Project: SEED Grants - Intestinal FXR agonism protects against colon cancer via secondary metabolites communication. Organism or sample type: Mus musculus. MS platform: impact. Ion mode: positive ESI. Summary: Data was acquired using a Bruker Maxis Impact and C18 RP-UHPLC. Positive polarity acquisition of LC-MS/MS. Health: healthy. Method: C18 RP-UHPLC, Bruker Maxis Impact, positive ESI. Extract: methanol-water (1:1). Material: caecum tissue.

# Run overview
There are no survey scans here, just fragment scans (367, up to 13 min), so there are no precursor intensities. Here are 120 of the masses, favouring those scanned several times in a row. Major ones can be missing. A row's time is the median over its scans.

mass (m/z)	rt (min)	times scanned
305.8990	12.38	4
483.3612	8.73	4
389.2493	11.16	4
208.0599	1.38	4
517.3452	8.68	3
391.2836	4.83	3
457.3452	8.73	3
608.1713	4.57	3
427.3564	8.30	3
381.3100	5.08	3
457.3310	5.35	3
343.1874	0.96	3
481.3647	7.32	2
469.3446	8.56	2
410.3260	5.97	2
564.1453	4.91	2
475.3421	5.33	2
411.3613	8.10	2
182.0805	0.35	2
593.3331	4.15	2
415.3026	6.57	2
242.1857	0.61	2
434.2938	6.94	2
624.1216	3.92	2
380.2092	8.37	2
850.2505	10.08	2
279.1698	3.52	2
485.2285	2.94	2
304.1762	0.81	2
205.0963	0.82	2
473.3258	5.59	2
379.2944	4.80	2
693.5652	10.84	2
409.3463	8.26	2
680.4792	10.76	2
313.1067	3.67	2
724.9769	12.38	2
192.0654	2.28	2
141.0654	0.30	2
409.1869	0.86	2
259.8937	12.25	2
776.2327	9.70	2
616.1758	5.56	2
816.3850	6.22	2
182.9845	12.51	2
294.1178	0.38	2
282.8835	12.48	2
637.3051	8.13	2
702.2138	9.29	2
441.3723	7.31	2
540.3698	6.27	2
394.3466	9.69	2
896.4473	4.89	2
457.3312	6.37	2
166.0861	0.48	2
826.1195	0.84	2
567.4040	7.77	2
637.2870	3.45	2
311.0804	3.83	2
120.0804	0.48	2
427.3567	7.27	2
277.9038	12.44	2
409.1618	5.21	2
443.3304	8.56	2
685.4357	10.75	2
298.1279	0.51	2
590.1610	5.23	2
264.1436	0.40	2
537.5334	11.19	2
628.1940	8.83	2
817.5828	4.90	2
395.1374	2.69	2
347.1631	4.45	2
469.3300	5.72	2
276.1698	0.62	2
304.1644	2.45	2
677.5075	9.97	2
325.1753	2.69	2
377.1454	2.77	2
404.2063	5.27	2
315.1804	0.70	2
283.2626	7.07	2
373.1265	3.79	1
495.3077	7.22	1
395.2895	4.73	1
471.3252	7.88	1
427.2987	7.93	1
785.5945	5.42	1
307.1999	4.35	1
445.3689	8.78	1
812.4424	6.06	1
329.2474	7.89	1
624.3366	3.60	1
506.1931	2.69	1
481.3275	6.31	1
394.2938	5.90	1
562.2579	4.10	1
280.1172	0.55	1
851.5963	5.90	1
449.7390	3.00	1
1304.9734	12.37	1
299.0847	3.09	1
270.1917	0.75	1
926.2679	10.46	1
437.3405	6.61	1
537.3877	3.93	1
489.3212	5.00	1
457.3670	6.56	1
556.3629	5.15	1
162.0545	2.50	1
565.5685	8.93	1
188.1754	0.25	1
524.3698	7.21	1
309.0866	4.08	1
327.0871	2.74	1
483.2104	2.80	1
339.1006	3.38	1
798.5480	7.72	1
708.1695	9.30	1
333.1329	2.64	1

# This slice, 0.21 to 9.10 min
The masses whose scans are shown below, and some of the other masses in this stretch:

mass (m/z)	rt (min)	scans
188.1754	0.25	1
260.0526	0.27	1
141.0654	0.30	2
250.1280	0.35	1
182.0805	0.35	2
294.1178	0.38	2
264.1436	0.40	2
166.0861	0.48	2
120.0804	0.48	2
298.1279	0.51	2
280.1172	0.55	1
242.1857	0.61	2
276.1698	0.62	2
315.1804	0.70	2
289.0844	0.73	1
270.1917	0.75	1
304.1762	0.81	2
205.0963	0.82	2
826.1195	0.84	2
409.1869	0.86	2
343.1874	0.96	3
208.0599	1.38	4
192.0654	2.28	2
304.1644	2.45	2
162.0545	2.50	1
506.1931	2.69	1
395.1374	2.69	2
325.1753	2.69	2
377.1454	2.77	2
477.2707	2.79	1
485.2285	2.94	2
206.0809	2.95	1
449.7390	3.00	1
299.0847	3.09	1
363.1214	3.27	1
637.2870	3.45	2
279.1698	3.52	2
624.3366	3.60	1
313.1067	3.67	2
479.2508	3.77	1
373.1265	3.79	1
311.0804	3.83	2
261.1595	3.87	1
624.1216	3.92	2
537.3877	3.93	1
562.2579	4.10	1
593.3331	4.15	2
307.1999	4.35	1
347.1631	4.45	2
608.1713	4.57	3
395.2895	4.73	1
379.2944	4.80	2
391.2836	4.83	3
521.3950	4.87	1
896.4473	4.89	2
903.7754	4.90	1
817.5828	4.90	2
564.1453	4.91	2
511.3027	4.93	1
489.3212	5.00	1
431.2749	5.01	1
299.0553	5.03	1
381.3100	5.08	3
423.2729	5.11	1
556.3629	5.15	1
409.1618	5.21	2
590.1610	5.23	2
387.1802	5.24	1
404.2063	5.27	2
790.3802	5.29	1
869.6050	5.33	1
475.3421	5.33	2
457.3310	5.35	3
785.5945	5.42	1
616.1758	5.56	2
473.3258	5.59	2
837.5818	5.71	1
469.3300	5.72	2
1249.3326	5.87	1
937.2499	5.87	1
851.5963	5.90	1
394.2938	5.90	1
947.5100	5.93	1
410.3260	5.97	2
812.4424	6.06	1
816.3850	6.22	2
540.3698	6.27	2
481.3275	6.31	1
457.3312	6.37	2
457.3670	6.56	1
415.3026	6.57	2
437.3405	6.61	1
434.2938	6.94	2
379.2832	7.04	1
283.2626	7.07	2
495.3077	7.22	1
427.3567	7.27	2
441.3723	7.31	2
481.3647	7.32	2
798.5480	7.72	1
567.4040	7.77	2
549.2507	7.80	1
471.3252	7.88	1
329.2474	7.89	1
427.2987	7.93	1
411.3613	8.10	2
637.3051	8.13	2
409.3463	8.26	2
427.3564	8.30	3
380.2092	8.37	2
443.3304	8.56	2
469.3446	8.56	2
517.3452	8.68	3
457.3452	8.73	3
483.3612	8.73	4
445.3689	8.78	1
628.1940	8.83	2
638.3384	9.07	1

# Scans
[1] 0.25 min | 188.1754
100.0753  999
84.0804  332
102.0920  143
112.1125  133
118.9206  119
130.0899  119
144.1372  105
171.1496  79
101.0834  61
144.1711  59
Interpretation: Ion C9H22N3O+, likely [M+H]+ of C9H21N3O; structure open. This scan alone may not settle the call.
Peaks:
m/z 144.1372 C8H18NO+
m/z 112.1125 C7H14N+
m/z 100.0753 C5H10NO+
m/z 84.0804 C5H10N+
Ranked candidates for C9H21N3O [M+H]+:
N1-Acetylspermidine, CC(=O)NCCCNCCCCN, p=0.27
N8-Acetylspermidine, CC(=O)NCCCCNCCCN, p=0.05
none of these, p=0.68

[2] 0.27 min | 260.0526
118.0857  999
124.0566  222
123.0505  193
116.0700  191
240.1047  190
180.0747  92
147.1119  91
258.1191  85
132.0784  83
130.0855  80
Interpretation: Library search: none. No formula scored well. Small ions: 118.0857 C5H12NO2+, 116.0700 C5H10NO2+.

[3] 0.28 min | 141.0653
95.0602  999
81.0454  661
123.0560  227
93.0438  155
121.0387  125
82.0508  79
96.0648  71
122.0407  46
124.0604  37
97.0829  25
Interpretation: Ion C6H9N2O2+, likely [M+H]+ of C6H8N2O2; structure open. This scan alone may not settle the call.
Peaks:
m/z 95.0602 C5H7N2+
m/z 93.0438 C5H5N2+
m/z 81.0454 C4H5N2+
Ranked candidates for C6H8N2O2 [M+H]+:
imidazole propionate, O=C(O)CCc1c[nH]cn1, p=0.32
1-hydroxy-3-(1H-imidazol-4-yl)propan-2-one, O=C(CO)Cc1c[nH]cn1, p=0.03
none of these, p=0.65

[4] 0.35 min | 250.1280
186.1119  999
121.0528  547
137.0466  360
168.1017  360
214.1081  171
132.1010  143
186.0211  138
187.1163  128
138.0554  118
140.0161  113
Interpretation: Ion C10H20NO6+, likely [M+H]+ of C10H19NO6; structure open.
Peaks:
m/z 186.1119 C9H16NO3+
m/z 168.1017 C9H14NO2+
m/z 137.0466 C7H7NO2+•
m/z 132.1010 C6H14NO2+

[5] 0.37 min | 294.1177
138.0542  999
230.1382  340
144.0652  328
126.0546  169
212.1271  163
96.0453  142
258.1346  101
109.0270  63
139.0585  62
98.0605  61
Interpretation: Likely N-Acetylmuramic Acid, CC(=O)NC1C(O)OC(CO)C(O)C1OC(C)C(=O)O or a close isomer (C11H19NO8, [M+H]+). Class: Organooxygen compounds.
Peaks:
m/z 144.0652 C6H10NO3+
m/z 138.0542 C7H8NO2+
m/z 126.0546 C6H8NO2+
m/z 109.0270 C6H5O2+
m/z 98.0605 C5H8NO+

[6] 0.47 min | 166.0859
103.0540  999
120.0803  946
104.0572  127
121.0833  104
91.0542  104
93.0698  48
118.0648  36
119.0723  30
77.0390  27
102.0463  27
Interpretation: [M+H]+ of C9H11NO2; best candidate, uncertain: Phenylalanine, NC(Cc1ccccc1)C(=O)O.
Peaks:
m/z 120.0803 C8H10N+
m/z 103.0540 C8H7+
m/z 93.0698 C7H9+
m/z 91.0542 C7H7+
Ranked candidates for C9H11NO2 [M+H]+:
Phenylalanine, NC(Cc1ccccc1)C(=O)O, p=0.67
none of these, p=0.33

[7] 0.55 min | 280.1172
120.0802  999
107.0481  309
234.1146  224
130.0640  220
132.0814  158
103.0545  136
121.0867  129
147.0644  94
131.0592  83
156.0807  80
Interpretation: Ion C14H18NO5+, likely [M+H]+ of C14H17NO5; structure open. Class: Carboxylic acids and derivatives.
Peaks:
m/z 156.0807 C11H10N+
m/z 147.0644 C6H11O4+
m/z 130.0640 C9H8N+
m/z 120.0802 C8H10N+
m/z 107.0481 C7H7O+
m/z 103.0545 C8H7+
Ranked candidates for C14H17NO5 [M+H]+:
5-[[(1S)-1-carboxy-2-phenylethyl]amino]-5-oxopentanoic acid, O=C(O)CCCC(=O)NC(Cc1ccccc1)C(=O)O, p=0.21
2-[(3-ethoxy-3-oxopropanoyl)amino]-3-phenylpropanoic acid, CCOC(=O)CC(=O)NC(Cc1ccccc1)C(=O)O, p=0.03
none of these, p=0.76

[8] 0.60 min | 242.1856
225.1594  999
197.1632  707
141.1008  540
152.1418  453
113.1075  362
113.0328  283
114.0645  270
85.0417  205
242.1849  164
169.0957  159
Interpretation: Ion C12H24N3O2+, likely [M+H]+ of C12H23N3O2; structure open. This scan alone may not settle the call.
Peaks:
m/z 242.1849 C12H24N3O2+ precursor
m/z 225.1594 C12H21N2O2+
m/z 197.1632 C11H21N2O+
m/z 169.0957 C8H13N2O2+
m/z 152.1418 C10H18N+
m/z 141.1008 C7H13N2O+
m/z 113.1075 C6H13N2+
Ranked candidates for C12H23N3O2 [M+H]+:
3-(4-aminobutyl)-6-(2-methylpropyl)piperazine-2,5-dione, CC(C)CC1NC(=O)C(CCCCN)NC1=O, p=0.24
3-(4-aminobutyl)-6-[(2S)-butan-2-yl]piperazine-2,5-dione, CCC(C)C1NC(=O)C(CCCCN)NC1=O (in silico), p=0.07
none of these, p=0.69

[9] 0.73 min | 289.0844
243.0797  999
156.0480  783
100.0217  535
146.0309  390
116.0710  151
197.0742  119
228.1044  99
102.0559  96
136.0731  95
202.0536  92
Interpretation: Ion formula probably C11H17N2O5S+.
Peaks:
m/z 243.0797 C10H15N2O3S+
m/z 197.0742 C9H13N2OS+
m/z 156.0480 C7H10NOS+
m/z 116.0710 C5H10NO2+
m/z 100.0217 C4H6NS+

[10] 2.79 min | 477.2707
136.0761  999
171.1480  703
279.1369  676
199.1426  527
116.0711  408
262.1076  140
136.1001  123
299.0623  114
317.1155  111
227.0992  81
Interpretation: Ion formula probably C24H37N4O6+.
Peaks:
m/z 262.1076 C14H16NO4+
m/z 199.1426 C10H19N2O2+
m/z 171.1480 C9H19N2O+
m/z 136.0761 C8H10NO+
m/z 116.0711 C5H10NO2+
Ranked candidates for C24H36N4O6 [M+H]+:
CC(C)C(N)C(=O)NC(C(=O)NC(Cc1ccc(O)cc1)C(=O)N1CCCC1C(=O)O)C(C)C (in silico), p=0.05
CCC(N)C(=O)NC(CC(C)C)C(=O)NC(Cc1ccc(O)cc1)C(=O)N1CCCC1C(=O)O (in silico), p=0.04
CCC(C)C(N)C(=O)NC(C)(C)C(=O)NC(Cc1ccc(O)cc1)C(=O)N1CCCC1C(=O)O (in silico), p=0.03
none of these, p=0.88

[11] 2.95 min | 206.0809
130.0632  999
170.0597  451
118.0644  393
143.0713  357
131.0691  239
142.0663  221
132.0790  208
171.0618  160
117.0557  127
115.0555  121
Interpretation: Ion formula C11H12NO3+; adduct and structure open. This scan alone may not settle the call.

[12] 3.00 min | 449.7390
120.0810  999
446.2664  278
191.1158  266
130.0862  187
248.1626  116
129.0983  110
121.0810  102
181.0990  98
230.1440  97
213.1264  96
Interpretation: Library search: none. No formula scored well. Small ions: 130.0862 C6H12NO2+, 120.0810 C8H10N+. Commonly read as 120.0810 (phenylalanine immonium), though other structures fit.

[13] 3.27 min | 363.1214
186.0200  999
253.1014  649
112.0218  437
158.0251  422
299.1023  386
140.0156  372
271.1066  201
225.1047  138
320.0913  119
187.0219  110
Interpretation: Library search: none. Formula candidates: C14H23N2O7S+, score 0.15.

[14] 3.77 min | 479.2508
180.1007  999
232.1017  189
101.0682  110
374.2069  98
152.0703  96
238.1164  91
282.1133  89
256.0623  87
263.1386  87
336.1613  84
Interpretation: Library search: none. No formula scored well. Small ions: 152.0703 C8H10NO2+.

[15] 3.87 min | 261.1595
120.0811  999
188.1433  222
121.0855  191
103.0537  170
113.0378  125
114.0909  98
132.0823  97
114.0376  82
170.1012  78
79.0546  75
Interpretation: Ion C15H21N2O2+, likely [M+H]+ of C15H20N2O2; structure open. Class: Carboxylic acids and derivatives.
Peaks:
m/z 188.1433 C13H18N+
m/z 120.0811 C8H10N+
m/z 114.0909 C6H12NO+
m/z 113.0378 C9H5+
m/z 103.0537 C8H7+
m/z 79.0546 C6H7+
Ranked candidates for C15H22N2O3 [M+H-H2O]+:
Phenylalanylisoleucine, CCC(C)C(NC(=O)C(N)Cc1ccccc1)C(=O)O, p=0.15
none of these, p=0.85

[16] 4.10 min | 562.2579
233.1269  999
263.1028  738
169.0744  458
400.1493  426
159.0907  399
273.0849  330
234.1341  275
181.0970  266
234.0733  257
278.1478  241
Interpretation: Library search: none. No formula scored well. Small ions: 159.0907 C10H11N2+. Commonly read as 159.0907 (tryptophan immonium), though other structures fit.

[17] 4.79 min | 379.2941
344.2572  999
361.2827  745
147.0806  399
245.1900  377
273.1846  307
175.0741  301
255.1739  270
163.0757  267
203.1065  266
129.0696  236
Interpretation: Ion formula probably C22H39N2O3+.
Peaks:
m/z 361.2827 C22H37N2O2+
m/z 344.2572 C22H34NO2+
m/z 245.1900 C17H25O+
m/z 203.1065 C13H15O2+
m/z 175.0741 C11H11O2+
m/z 147.0806 C10H11O+
m/z 129.0696 C10H9+

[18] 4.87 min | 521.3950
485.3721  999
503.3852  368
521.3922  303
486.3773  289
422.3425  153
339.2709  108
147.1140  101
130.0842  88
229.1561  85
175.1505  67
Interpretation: Ion formula C30H53N2O5+; adduct and structure open. This scan alone may not settle the call.

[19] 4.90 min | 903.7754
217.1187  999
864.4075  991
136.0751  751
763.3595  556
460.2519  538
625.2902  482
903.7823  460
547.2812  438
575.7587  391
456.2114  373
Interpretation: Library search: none. No formula scored well. Small ions: 136.0751 C8H10NO+. Commonly read as 136.0751 (tyrosine immonium), though other structures fit.

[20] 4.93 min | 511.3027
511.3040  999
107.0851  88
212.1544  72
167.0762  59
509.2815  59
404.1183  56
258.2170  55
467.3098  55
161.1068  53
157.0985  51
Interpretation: Ion formula probably C29H44NaO6+.

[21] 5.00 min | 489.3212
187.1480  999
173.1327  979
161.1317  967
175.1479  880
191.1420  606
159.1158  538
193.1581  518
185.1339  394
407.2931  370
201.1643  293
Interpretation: Ion C29H45O6+, likely [M+H]+ of C29H44O6; structure open.
Peaks:
m/z 407.2931 C28H39O2+
m/z 193.1581 C13H21O+
m/z 191.1420 C13H19O+
m/z 187.1480 C14H19+
m/z 175.1479 C13H19+
m/z 173.1327 C13H17+
m/z 161.1317 C12H17+
m/z 159.1158 C12H15+
Ranked candidates for C29H44O6 [M+H]+:
CC1(C)CCC2(C(=O)O)CCC3=C(CCC4C3(C)CCC3C4(C)CC(O)C(O)C3(C)C(=O)O)C2C1, p=0.15
none of these, p=0.85

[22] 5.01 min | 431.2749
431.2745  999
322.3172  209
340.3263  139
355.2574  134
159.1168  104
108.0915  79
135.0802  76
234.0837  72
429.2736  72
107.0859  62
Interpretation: Ion formula C24H40NaO5+; adduct and structure open. This scan alone may not settle the call.

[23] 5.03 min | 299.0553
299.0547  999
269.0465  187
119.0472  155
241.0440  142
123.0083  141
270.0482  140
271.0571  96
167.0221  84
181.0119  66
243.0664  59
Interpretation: Ion formula probably C16H11O6+.

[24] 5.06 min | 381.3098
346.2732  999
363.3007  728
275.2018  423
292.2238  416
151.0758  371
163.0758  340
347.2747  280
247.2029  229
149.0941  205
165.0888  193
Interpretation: Ion formula C22H41N2O3+; adduct and structure open. This scan alone may not settle the call.

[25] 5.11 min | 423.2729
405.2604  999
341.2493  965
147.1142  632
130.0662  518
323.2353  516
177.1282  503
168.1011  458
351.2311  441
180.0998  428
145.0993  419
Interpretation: Ion formula C24H39O6+; adduct and structure open. This scan alone may not settle the call.

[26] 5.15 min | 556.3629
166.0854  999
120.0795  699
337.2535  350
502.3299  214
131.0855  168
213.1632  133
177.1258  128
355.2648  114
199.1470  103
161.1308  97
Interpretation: [M+H]+ of C33H49NO6; a weak lead is Phe-CA, CC(CCC(=O)NC(Cc1ccccc1)C(=O)O)C1CCC2C3C(O)CC4CC(O)CCC4(C)C3CC(O)C12C or something close to it. Class: Steroids and steroid derivatives.
Peaks:
m/z 502.3299 C33H44NO3+
m/z 213.1632 C16H21+
m/z 199.1470 C15H19+
m/z 177.1258 C12H17O+
m/z 166.0854 C9H12NO2+
m/z 131.0855 C10H11+
m/z 120.0795 C8H10N+
Ranked candidates for C33H49NO6 [M+H]+:
Phe-CA, CC(CCC(=O)NC(Cc1ccccc1)C(=O)O)C1CCC2C3C(O)CC4CC(O)CCC4(C)C3CC(O)C12C, p=0.16
none of these, p=0.84

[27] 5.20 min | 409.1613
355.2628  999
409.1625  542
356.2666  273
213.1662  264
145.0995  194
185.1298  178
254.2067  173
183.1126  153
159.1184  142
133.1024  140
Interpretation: Ion formula probably C22H26NaO6+. This scan alone may not settle the call. Much of the strong signal is not assigned to this ion.

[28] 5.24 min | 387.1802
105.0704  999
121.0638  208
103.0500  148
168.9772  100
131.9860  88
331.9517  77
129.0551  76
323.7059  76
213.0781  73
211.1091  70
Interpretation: Ion C22H27O6+, likely [M+H]+ of C22H26O6; structure open. This scan alone may not settle the call.
Peaks:
m/z 121.0638 C8H9O+
m/z 105.0704 C8H9+
Ranked candidates for C22H26O6 [M+H]+:
Cc1ccc(C2OC3COC(c4ccc(C)cc4)OC3C(C(O)CO)O2)cc1, p=0.33
Cc1cccc(C2OC3COC(c4cccc(C)c4)OC3C(C(O)CO)O2)c1, p=0.09
Cc1ccc(C2OC3COC(c4ccccc4C)OC3C(C(O)CO)O2)cc1, p=0.06
none of these, p=0.52

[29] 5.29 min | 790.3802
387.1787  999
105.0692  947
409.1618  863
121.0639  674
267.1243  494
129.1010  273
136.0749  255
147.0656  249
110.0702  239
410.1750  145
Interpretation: Elutes with scan 28, and together they fit one molecule, C22H26O6, as [M+H]+ there and [2M+NH4]+ here. The ion is then C44H56NO12+.
Peaks:
m/z 410.1750 C27H24NO3+
m/z 409.1618 C24H25O6+
m/z 387.1787 C22H27O6+
m/z 267.1243 C17H17NO2+•
m/z 136.0749 C8H10NO+
m/z 121.0639 C8H9O+
m/z 105.0692 C8H9+

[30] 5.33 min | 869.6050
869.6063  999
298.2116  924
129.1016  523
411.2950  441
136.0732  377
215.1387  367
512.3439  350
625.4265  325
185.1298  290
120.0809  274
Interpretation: Ion C43H81N8O10+, likely [M+H]+ of C43H80N8O10; structure open. This scan alone may not settle the call.
Peaks:
m/z 869.6063 C43H81N8O10+ precursor
m/z 512.3439 C25H46N5O6+
m/z 298.2116 C15H28N3O3+
m/z 215.1387 C10H19N2O3+
m/z 129.1016 C6H13N2O+
m/z 120.0809 C8H10N+

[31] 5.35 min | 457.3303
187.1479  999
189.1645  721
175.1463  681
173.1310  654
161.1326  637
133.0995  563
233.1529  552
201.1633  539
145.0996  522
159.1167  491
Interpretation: Ion C29H45O4+, likely [M+H]+ of C29H44O4; structure open.
Peaks:
m/z 233.1529 C15H21O2+
m/z 201.1633 C15H21+
m/z 187.1479 C14H19+
m/z 173.1310 C13H17+
m/z 161.1326 C12H17+
m/z 159.1167 C12H15+
m/z 145.0996 C11H13+
Ranked candidates for C29H44O4 [M+H]+:
30-Norhederagenin, C=C1CCC2(C(=O)O)CCC3(C)C(=CCC4C5(C)CCC(O)C(C)(CO)C5CCC43C)C2C1, p=0.17
none of these, p=0.83

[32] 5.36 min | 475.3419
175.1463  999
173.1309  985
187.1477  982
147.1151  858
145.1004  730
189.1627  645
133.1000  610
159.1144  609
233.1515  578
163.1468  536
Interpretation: Ion C29H47O5+, likely [M+H]+ of C29H46O5; structure open. Class: Prenol lipids.
Peaks:
m/z 233.1515 C15H21O2+
m/z 189.1627 C14H21+
m/z 187.1477 C14H19+
m/z 173.1309 C13H17+
m/z 163.1468 C12H19+
m/z 145.1004 C11H13+
m/z 133.1000 C10H13+

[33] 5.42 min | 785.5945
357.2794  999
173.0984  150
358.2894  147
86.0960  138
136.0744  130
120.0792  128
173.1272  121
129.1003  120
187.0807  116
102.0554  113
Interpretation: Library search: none. No formula scored well. Small ions: 102.0554 C4H8NO2+, 86.0960 C5H12N+.

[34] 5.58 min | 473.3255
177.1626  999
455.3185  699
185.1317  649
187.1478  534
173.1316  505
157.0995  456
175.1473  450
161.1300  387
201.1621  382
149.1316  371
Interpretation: Ion formula C29H45O5+; adduct and structure open.

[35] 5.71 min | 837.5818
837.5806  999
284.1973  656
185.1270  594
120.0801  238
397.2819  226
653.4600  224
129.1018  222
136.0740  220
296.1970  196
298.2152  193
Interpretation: Ion formula probably C42H77N8O9+.
Peaks:
m/z 837.5806 C42H77N8O9+ precursor
m/z 298.2152 C20H28NO+
m/z 185.1270 C9H17N2O2+
m/z 136.0740 C6H8N4+•
m/z 129.1018 C6H13N2O+
m/z 120.0801 C8H10N+

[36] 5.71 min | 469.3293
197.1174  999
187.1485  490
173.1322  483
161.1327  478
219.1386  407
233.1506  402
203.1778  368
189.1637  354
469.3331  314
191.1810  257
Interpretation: Ion formula probably C30H45O4+. This ion alone may not settle the call.

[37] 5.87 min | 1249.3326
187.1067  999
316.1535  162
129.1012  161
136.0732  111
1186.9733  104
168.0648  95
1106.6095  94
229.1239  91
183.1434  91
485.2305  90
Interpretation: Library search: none. No formula scored well.

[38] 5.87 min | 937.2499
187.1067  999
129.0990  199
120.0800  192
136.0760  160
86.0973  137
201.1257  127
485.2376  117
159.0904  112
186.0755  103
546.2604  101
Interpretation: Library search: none. No formula scored well. Small ions: 159.0904 C10H11N2+, 120.0800 C8H10N+. Commonly read as 120.0800 (phenylalanine immonium), though other structures fit.

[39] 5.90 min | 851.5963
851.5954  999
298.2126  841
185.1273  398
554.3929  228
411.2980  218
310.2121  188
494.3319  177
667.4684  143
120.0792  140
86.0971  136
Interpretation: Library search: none. No formula scored well.

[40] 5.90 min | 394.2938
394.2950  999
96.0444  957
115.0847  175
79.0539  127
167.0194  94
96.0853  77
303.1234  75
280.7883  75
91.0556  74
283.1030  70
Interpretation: Ion formula probably C23H40NO4+. This scan alone may not settle the call.
Peaks:
m/z 394.2950 C23H40NO4+ precursor
m/z 96.0444 C5H6NO+
m/z 79.0539 C6H7+

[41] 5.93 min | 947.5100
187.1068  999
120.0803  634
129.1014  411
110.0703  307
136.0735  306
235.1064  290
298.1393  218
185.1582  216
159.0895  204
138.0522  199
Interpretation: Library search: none. No formula scored well. Small ions: 120.0803 C8H10N+, 110.0703 C5H8N3+. Commonly read as 120.0803 (phenylalanine immonium), 110.0703 (histidine immonium), though other structures fit.

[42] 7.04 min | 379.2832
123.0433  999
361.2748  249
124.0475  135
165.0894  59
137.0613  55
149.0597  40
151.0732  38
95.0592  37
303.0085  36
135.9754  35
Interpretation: Ion formula C23H39O4+; adduct and structure open. This scan alone may not settle the call.
Peaks:
m/z 165.0894 C10H13O2+
m/z 123.0433 C7H7O2+

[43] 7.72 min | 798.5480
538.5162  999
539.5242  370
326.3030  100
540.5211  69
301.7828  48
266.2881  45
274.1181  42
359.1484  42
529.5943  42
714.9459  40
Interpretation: Probably PI-Cer 34:0;O3, C40H80NO12P, as [M+H]+.
Peaks:
m/z 538.5162 C34H68NO3+
m/z 359.1484 C20H23O6+
m/z 326.3030 C20H40NO2+
m/z 274.1181 C12H21NO4P+

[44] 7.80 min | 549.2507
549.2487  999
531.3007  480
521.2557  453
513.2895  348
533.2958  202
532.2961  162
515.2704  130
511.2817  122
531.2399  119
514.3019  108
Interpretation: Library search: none. No formula scored well. Precursor loses H2O to 531.2399, CO to 521.2557.

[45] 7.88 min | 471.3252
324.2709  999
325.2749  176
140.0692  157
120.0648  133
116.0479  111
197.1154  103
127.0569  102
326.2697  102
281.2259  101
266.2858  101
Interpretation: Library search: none. No formula scored well. Small ions: 120.0648 C4H10NO3+.

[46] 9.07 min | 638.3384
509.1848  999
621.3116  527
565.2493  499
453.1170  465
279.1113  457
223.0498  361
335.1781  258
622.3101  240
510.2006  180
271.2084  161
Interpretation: Ion formula probably C33H54NO7P2+. This scan alone may not settle the call.

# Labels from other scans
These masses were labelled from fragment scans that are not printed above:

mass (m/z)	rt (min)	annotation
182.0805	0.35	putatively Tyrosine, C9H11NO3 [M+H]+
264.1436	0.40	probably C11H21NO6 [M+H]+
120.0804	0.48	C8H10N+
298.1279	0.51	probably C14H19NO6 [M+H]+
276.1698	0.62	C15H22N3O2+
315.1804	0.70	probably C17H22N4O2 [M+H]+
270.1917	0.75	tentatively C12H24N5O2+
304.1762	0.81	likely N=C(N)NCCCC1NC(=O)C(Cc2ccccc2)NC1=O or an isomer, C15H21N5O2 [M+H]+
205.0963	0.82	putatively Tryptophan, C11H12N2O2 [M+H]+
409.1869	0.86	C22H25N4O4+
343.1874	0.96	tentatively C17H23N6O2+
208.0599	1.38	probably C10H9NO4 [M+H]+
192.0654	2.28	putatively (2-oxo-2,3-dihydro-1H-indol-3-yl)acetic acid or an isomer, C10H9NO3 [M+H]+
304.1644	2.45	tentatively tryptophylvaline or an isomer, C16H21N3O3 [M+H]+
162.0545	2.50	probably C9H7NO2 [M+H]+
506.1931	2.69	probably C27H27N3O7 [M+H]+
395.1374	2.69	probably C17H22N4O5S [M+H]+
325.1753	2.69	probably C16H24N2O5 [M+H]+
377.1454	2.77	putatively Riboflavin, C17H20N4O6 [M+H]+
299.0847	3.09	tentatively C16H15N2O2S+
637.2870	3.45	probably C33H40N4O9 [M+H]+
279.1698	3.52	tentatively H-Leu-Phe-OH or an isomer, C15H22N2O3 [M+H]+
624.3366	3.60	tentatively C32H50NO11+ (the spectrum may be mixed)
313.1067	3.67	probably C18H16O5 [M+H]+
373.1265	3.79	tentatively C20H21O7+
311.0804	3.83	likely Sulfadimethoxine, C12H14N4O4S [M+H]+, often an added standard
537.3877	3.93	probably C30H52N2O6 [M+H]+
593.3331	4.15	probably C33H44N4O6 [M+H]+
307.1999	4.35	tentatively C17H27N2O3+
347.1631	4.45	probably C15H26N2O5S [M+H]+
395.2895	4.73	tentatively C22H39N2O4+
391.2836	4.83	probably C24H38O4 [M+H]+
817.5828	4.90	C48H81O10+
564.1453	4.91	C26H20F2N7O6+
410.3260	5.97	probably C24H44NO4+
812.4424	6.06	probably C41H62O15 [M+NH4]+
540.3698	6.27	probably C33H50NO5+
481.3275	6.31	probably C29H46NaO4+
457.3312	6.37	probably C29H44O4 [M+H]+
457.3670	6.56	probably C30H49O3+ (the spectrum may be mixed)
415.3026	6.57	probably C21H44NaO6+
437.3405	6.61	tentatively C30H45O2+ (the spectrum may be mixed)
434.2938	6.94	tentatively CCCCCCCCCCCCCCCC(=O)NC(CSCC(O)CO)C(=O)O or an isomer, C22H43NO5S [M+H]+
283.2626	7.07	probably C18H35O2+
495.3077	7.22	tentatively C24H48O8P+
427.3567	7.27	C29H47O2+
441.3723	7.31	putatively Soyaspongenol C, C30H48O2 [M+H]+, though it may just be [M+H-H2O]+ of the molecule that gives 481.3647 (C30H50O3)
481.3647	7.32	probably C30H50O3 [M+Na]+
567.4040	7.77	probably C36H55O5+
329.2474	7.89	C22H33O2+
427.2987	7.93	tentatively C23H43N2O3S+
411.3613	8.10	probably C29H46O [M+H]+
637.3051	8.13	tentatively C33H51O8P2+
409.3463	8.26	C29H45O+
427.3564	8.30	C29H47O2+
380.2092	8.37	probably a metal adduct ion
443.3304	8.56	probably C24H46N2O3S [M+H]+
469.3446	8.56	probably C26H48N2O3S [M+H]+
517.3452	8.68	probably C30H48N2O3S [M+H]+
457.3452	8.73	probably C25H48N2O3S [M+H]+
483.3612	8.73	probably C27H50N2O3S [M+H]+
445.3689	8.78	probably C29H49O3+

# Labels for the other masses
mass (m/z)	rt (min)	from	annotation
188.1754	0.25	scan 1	probably C9H21N3O [M+H]+
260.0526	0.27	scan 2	not assigned
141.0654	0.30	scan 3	probably C6H8N2O2 [M+H]+
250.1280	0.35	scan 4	probably C10H19NO6 [M+H]+
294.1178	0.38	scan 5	likely N-Acetylmuramic Acid or an isomer, C11H19NO8 [M+H]+
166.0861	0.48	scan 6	tentatively Phenylalanine, C9H11NO2 [M+H]+
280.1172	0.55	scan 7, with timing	probably [M+H-H2O]+ of the molecule that gives 298.1279 (C14H19NO6)
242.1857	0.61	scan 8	probably C12H23N3O2 [M+H]+
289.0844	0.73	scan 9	tentatively C11H17N2O5S+
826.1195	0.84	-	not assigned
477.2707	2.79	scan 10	tentatively C24H37N4O6+
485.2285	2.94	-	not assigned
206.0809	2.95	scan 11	probably C11H12NO3+
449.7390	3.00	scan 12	not assigned
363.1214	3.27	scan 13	not assigned
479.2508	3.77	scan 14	not assigned
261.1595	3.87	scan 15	probably C15H20N2O2 [M+H]+
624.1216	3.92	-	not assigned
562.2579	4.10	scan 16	not assigned
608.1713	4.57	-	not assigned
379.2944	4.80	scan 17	tentatively C22H39N2O3+
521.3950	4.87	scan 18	probably C30H53N2O5+
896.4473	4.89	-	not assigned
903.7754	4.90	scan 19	not assigned
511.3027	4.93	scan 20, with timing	probably [M+Na]+ of the molecule that gives 489.3212 (C29H44O6)
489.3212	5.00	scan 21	probably C29H44O6 [M+H]+
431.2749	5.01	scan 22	probably C24H40NaO5+
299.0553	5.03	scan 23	tentatively C16H11O6+
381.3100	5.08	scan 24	probably C22H41N2O3+
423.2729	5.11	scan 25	probably C24H39O6+
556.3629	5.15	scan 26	tentatively Phe-CA or an isomer, C33H49NO6 [M+H]+
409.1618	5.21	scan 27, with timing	probably [M+Na]+ of the molecule that gives 387.1802 (C22H26O6)
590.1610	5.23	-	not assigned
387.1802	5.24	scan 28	probably C22H26O6 [M+H]+
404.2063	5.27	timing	probably [M+NH4]+ of the molecule that gives 387.1802 (C22H26O6)
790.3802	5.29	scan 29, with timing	probably [2M+NH4]+ of the molecule that gives 387.1802 (C22H26O6)
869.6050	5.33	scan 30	probably C43H80N8O10 [M+H]+
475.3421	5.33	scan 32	probably C29H46O5 [M+H]+
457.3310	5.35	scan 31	probably C29H44O4 [M+H]+
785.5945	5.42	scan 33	not assigned
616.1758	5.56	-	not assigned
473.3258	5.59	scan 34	probably C29H45O5+
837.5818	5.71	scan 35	tentatively C42H77N8O9+
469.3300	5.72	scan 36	tentatively C30H45O4+
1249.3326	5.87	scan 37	not assigned
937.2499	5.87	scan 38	not assigned
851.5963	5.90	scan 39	not assigned
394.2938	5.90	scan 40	tentatively C23H40NO4+
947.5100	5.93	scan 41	not assigned
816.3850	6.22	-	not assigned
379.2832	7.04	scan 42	probably C23H39O4+
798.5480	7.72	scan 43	likely PI-Cer 34:0;O3, C40H80NO12P [M+H]+
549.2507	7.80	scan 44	not assigned
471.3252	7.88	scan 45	not assigned
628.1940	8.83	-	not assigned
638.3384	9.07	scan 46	tentatively C33H54NO7P2+

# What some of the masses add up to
- At 0.51 min, 2 masses probably come from one molecule, C14H19NO6: 298.1279 [M+H]+ and 280.1172 [M+H-H2O]+.
- At 5.00 min, 2 masses probably come from one molecule, C29H44O6: 489.3212 [M+H]+ and 511.3027 [M+Na]+.
- At 5.24 min, 4 masses probably come from one molecule, C22H26O6: 387.1802 [M+H]+, 409.1618 [M+Na]+, 404.2063 [M+NH4]+ and 790.3802 [2M+NH4]+.